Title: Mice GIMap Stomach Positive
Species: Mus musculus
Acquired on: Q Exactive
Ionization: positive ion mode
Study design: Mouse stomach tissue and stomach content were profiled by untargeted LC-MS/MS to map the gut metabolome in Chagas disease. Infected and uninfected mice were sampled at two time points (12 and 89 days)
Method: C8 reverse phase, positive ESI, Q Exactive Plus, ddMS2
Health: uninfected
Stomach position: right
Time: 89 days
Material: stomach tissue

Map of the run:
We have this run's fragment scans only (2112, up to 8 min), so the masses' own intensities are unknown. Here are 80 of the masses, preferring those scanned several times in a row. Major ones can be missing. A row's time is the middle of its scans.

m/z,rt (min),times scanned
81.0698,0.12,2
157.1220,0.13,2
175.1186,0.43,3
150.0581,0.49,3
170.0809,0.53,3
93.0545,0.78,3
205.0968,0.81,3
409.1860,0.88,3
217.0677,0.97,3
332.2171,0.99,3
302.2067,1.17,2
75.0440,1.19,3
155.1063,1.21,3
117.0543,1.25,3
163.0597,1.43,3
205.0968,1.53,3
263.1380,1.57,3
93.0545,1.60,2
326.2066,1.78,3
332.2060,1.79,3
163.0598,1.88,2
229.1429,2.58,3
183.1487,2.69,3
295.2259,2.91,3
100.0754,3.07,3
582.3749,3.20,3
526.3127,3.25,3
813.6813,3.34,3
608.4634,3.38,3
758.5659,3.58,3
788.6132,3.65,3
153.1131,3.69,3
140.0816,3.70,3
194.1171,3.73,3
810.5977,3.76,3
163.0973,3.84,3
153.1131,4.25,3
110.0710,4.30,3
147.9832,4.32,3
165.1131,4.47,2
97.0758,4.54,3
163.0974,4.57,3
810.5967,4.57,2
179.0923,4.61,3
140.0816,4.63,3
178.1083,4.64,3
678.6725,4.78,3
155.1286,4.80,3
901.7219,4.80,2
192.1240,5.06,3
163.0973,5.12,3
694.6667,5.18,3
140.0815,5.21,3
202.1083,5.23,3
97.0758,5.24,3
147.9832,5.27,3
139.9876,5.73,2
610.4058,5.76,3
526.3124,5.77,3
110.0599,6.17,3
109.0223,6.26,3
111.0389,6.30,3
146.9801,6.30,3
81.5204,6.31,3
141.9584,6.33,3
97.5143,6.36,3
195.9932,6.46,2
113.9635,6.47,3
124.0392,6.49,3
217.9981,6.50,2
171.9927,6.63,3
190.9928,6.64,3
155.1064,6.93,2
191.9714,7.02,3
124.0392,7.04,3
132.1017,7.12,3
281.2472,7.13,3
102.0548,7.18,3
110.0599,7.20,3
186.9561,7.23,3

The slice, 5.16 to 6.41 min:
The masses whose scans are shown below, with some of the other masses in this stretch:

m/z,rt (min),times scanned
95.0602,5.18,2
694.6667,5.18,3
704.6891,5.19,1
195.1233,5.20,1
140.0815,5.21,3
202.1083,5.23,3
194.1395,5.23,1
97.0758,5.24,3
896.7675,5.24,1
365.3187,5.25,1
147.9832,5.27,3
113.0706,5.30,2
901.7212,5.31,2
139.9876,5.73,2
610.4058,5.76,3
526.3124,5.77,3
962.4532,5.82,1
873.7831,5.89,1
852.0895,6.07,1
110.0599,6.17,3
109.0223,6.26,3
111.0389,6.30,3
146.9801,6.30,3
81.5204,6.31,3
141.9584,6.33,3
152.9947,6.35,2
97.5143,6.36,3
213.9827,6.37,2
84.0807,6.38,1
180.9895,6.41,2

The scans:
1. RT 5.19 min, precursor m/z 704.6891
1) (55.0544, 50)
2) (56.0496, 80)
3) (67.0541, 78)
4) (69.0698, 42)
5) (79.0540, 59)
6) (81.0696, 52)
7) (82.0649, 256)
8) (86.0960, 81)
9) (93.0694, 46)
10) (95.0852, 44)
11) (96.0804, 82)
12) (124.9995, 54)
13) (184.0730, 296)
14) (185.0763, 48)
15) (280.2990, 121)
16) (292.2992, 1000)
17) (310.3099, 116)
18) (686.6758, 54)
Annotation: Tentatively the lipid Cer 46:2;O2 (C46H89NO3, [M+H]+). Estimated probability 0.55.
Fragment ions:
- m/z 55.0544 C4H7+
- m/z 56.0496 C3H6N+
- m/z 67.0541 C5H7+
- m/z 69.0698 C5H9+
- m/z 79.0540 C6H7+
- m/z 81.0696 C6H9+
- m/z 82.0649 C5H8N+
- m/z 86.0960 C5H12N+
- m/z 93.0694 C7H9+
- m/z 95.0852 C7H11+
- m/z 96.0804 C6H10N+
- m/z 280.2990 C19H38N+
- m/z 292.2992 C20H38N+
- m/z 310.3099 C20H40NO+

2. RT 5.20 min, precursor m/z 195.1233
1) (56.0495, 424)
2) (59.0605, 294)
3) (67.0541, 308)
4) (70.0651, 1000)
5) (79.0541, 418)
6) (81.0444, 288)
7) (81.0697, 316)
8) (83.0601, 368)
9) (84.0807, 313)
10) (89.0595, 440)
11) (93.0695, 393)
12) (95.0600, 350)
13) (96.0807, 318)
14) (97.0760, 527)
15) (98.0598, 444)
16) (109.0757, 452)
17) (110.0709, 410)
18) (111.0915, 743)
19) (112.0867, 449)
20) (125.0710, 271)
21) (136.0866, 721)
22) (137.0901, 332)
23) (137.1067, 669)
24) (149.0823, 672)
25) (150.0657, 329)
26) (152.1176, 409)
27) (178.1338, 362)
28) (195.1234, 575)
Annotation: Ion formula probably C9H15N4O+. Another ion of the same compound would help confirm this. Estimated probability 0.81.
Fragment ions:
- m/z 56.0495 C3H6N+
- m/z 59.0605 C2H7N2+
- m/z 67.0541 C5H7+
- m/z 70.0651 C4H8N+
- m/z 79.0541 C6H7+
- m/z 81.0444 C4H5N2+
- m/z 81.0697 C6H9+
- m/z 83.0601 C4H7N2+
- m/z 84.0807 C5H10N+
- m/z 93.0695 C7H9+
- m/z 95.0600 C5H7N2+
- m/z 96.0807 C6H10N+
- m/z 97.0760 C5H9N2+
- m/z 98.0598 C5H8NO+
- m/z 109.0757 C6H9N2+
- m/z 110.0709 C5H8N3+
- m/z 111.0915 C6H11N2+
- m/z 112.0867 C5H10N3+
- m/z 125.0710 C6H9N2O+
- m/z 136.0866 C7H10N3+
- m/z 137.1067 C8H13N2+
- m/z 149.0823 C7H9N4+
- m/z 150.0657 C7H8N3O+
- m/z 152.1176 C8H14N3+
- m/z 195.1234 C9H15N4O+ precursor

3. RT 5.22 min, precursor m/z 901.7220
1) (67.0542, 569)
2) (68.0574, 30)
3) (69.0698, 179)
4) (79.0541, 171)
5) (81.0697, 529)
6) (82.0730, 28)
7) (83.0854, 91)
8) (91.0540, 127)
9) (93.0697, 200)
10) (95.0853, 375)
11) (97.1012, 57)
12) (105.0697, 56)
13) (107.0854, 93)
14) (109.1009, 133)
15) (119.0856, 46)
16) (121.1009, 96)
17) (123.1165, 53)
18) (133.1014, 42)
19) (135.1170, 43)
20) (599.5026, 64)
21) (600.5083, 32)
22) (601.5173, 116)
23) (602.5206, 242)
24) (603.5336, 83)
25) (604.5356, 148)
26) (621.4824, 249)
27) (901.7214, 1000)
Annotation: Ion formula probably C57H98NaO6+.
Fragment ions:
- m/z 67.0542 C5H7+
- m/z 69.0698 C5H9+
- m/z 79.0541 C6H7+
- m/z 81.0697 C6H9+
- m/z 83.0854 C6H11+
- m/z 91.0540 C7H7+
- m/z 93.0697 C7H9+
- m/z 95.0853 C7H11+
- m/z 97.1012 C7H13+
- m/z 105.0697 C8H9+
- m/z 107.0854 C8H11+
- m/z 109.1009 C8H13+
- m/z 119.0856 C9H11+
- m/z 121.1009 C9H13+
- m/z 123.1165 C9H15+
- m/z 133.1014 C10H13+
- m/z 135.1170 C10H15+
- m/z 599.5026 C39H67O4+
- m/z 621.4824 C39H66NaO4+
- m/z 901.7214 C57H98NaO6+ precursor

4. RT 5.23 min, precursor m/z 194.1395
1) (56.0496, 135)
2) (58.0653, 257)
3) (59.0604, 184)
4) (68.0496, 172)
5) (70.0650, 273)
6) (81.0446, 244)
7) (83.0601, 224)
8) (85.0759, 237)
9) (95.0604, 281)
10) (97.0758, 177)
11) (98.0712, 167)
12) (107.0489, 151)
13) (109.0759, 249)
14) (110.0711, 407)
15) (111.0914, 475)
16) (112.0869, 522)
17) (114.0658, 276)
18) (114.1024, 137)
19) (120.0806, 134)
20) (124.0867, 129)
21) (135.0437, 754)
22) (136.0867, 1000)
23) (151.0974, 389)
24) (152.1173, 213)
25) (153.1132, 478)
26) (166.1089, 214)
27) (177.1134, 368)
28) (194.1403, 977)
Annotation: Ion formula probably C9H16N5+. Estimated probability 0.83.
Fragment ions:
- m/z 56.0496 C3H6N+
- m/z 58.0653 C3H8N+
- m/z 59.0604 C2H7N2+
- m/z 68.0496 C4H6N+
- m/z 70.0650 C4H8N+
- m/z 81.0446 C4H5N2+
- m/z 83.0601 C4H7N2+
- m/z 85.0759 C4H9N2+
- m/z 95.0604 C5H7N2+
- m/z 97.0758 C5H9N2+
- m/z 98.0712 C4H8N3+
- m/z 109.0759 C6H9N2+
- m/z 110.0711 C5H8N3+
- m/z 111.0914 C6H11N2+
- m/z 112.0869 C5H10N3+
- m/z 114.1024 C5H12N3+
- m/z 124.0867 C6H10N3+
- m/z 136.0867 C7H10N3+
- m/z 151.0974 C7H11N4+
- m/z 152.1173 C8H14N3+
- m/z 153.1132 C7H13N4+
- m/z 166.1089 C7H12N5+
- m/z 194.1403 C9H16N5+ precursor

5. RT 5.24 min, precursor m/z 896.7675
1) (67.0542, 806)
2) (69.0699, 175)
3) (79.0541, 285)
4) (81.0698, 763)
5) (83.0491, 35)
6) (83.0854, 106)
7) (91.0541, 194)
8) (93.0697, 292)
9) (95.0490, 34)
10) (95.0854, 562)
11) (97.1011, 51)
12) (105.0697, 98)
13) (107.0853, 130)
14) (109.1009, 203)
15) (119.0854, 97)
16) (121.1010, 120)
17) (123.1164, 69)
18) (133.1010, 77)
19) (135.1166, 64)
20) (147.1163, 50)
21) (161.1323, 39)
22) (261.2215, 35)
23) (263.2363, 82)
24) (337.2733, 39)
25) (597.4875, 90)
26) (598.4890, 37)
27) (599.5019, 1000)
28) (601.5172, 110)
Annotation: Level 3: TG 54:6 | C57H98O6 | [M+NH4]+.
Fragment ions:
- m/z 67.0542 C5H7+
- m/z 69.0699 C5H9+
- m/z 79.0541 C6H7+
- m/z 81.0698 C6H9+
- m/z 83.0854 C6H11+
- m/z 91.0541 C7H7+
- m/z 93.0697 C7H9+
- m/z 95.0854 C7H11+
- m/z 97.1011 C7H13+
- m/z 105.0697 C8H9+
- m/z 107.0853 C8H11+
- m/z 109.1009 C8H13+
- m/z 119.0854 C9H11+
- m/z 121.1010 C9H13+
- m/z 123.1164 C9H15+
- m/z 133.1010 C10H13+
- m/z 135.1166 C10H15+
- m/z 147.1163 C11H15+
- m/z 263.2363 C18H31O+
- m/z 597.4875 C39H65O4+
- m/z 599.5019 C39H67O4+
- m/z 601.5172 C39H69O4+

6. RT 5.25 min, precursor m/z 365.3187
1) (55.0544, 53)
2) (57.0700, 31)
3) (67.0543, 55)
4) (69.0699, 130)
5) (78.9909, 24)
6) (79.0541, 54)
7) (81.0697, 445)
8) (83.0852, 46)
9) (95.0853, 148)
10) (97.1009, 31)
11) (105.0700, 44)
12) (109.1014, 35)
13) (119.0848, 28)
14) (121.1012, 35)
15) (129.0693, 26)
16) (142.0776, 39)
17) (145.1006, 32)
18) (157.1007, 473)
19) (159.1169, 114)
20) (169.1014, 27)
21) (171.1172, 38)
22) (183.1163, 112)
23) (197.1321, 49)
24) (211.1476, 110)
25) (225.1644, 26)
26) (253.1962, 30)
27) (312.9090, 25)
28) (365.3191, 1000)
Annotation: Likely formula C27H44O2 ([M+H-2H2O]+, ion C27H41+). Estimated probability 0.83.
Fragment ions:
- m/z 55.0544 C4H7+
- m/z 57.0700 C4H9+
- m/z 67.0543 C5H7+
- m/z 69.0699 C5H9+
- m/z 79.0541 C6H7+
- m/z 81.0697 C6H9+
- m/z 83.0852 C6H11+
- m/z 95.0853 C7H11+
- m/z 97.1009 C7H13+
- m/z 105.0700 C8H9+
- m/z 109.1014 C8H13+
- m/z 119.0848 C9H11+
- m/z 121.1012 C9H13+
- m/z 129.0693 C10H9+
- m/z 145.1006 C11H13+
- m/z 157.1007 C12H13+
- m/z 159.1169 C12H15+
- m/z 169.1014 C13H13+
- m/z 171.1172 C13H15+
- m/z 183.1163 C14H15+
- m/z 197.1321 C15H17+
- m/z 211.1476 C16H19+
- m/z 365.3191 C27H41+ precursor

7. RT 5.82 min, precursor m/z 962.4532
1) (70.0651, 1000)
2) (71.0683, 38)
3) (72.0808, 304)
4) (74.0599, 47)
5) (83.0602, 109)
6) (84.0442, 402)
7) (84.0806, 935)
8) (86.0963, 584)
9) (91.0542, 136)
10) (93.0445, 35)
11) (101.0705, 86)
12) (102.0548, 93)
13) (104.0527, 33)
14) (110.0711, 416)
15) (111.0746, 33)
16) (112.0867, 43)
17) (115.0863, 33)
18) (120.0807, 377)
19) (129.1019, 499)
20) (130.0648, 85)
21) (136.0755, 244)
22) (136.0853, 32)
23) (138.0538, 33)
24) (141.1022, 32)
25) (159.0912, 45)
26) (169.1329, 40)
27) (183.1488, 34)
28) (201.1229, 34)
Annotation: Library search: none. Formula: undetermined. Low-mass fragments fit 136.0755 C8H10NO+, 130.0648 C9H8N+, 129.1019 C6H13N2O+, 120.0807 C8H10N+, 110.0711 C5H8N3+, 102.0548 C4H8NO2+, 101.0705 C4H9N2O+, 91.0542 C7H7+, 86.0963 C5H12N+, 84.0806 C5H10N+, 84.0442 C4H6NO+, 83.0602 C4H7N2+, 72.0808 C4H10N+, 70.0651 C4H8N+. Often a marker: 136.0755 (tyrosine immonium), 120.0807 (phenylalanine immonium), 110.0711 (histidine immonium); isomers are possible.

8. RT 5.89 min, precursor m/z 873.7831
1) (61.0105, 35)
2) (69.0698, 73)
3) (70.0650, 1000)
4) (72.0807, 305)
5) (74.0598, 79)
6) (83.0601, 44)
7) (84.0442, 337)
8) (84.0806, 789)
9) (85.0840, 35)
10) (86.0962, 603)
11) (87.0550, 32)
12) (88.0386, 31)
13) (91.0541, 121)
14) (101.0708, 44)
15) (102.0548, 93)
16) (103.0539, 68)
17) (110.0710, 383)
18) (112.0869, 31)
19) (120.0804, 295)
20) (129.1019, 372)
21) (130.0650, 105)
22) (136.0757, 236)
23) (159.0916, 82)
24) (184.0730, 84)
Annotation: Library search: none. Formula: undetermined. Low-mass fragments fit 159.0916 C10H11N2+, 136.0757 C8H10NO+, 130.0650 C9H8N+, 129.1019 C6H13N2O+, 120.0804 C8H10N+, 110.0710 C5H8N3+, 103.0539 C8H7+, 102.0548 C4H8NO2+, 91.0541 C7H7+, 86.0962 C5H12N+, 84.0806 C5H10N+, 84.0442 C4H6NO+, 74.0598 C3H8NO+, 72.0807 C4H10N+, 70.0650 C4H8N+, 69.0698 C5H9+. Often a marker: 136.0757 (tyrosine immonium), 120.0804 (phenylalanine immonium), 110.0710 (histidine immonium); isomers are possible.

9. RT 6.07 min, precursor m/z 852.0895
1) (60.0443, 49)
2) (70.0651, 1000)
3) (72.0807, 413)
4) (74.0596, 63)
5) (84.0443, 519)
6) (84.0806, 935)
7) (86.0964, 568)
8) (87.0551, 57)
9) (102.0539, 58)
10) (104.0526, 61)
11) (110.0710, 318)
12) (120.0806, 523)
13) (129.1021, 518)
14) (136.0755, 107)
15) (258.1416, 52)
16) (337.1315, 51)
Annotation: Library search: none. Formula: undetermined. Low-mass fragments fit 136.0755 C8H10NO+, 129.1021 C6H13N2O+, 120.0806 C8H10N+, 110.0710 C5H8N3+, 87.0551 C3H7N2O+, 86.0964 C5H12N+, 84.0806 C5H10N+, 84.0443 C4H6NO+, 74.0596 C3H8NO+, 72.0807 C4H10N+, 70.0651 C4H8N+. Often a marker: 120.0806 (phenylalanine immonium), 110.0710 (histidine immonium), 86.0964 (leucine or isoleucine immonium); isomers are possible.

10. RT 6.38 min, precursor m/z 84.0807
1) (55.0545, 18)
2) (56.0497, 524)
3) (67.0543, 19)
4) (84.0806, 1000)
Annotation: Composition C5H10N+; not identified further. A better scan would help confirm this. Estimated probability 0.98.
Structure candidates, most likely first:
- 0.24 Prolinol, OCC1CCCN1 as [M+H-H2O]+
- 0.09 piperidin-3-ol, OC1CCCNC1 as [M+H-H2O]+
- 0.04 Tetrahydropyridine, C1=CNCCC1 as [M+H]+
- 0.63 none of these
Fragment ions:
- m/z 56.0497 C3H6N+
- m/z 84.0806 C5H10N+ precursor

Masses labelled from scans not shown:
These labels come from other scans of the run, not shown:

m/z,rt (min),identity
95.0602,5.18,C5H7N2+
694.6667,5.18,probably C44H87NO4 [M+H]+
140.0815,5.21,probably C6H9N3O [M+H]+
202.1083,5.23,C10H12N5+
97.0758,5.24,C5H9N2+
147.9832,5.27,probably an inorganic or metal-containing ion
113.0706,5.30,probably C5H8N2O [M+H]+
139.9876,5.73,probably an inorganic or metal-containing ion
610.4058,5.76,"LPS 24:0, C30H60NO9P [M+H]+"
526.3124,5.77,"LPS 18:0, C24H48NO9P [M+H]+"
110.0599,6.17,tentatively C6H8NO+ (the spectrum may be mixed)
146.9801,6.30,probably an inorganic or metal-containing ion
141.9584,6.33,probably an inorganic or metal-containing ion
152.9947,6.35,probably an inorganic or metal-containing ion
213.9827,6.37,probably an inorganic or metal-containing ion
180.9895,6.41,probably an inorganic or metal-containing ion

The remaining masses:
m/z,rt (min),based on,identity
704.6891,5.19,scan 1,"tentatively Cer 46:2;O2, C46H89NO3 [M+H]+"
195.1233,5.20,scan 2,tentatively C9H15N4O+
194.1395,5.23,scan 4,tentatively C9H16N5+
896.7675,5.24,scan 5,"TG 54:6, C57H98O6 [M+NH4]+"
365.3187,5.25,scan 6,probably C27H44O2 [M+H-2H2O]+
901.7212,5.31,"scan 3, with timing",probably [M+Na]+ of the molecule that gives 896.7675 (TG 54:6)
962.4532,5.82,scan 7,unlabelled
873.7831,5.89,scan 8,unlabelled
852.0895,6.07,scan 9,unlabelled
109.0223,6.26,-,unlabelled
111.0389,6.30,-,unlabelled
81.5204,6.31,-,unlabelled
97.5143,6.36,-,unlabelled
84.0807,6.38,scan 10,probably C5H10N+

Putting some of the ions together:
- At 5.24 min, 2 masses probably come from one molecule, TG 54:6 (C57H98O6): 896.7675 [M+NH4]+ and 901.7212 [M+Na]+.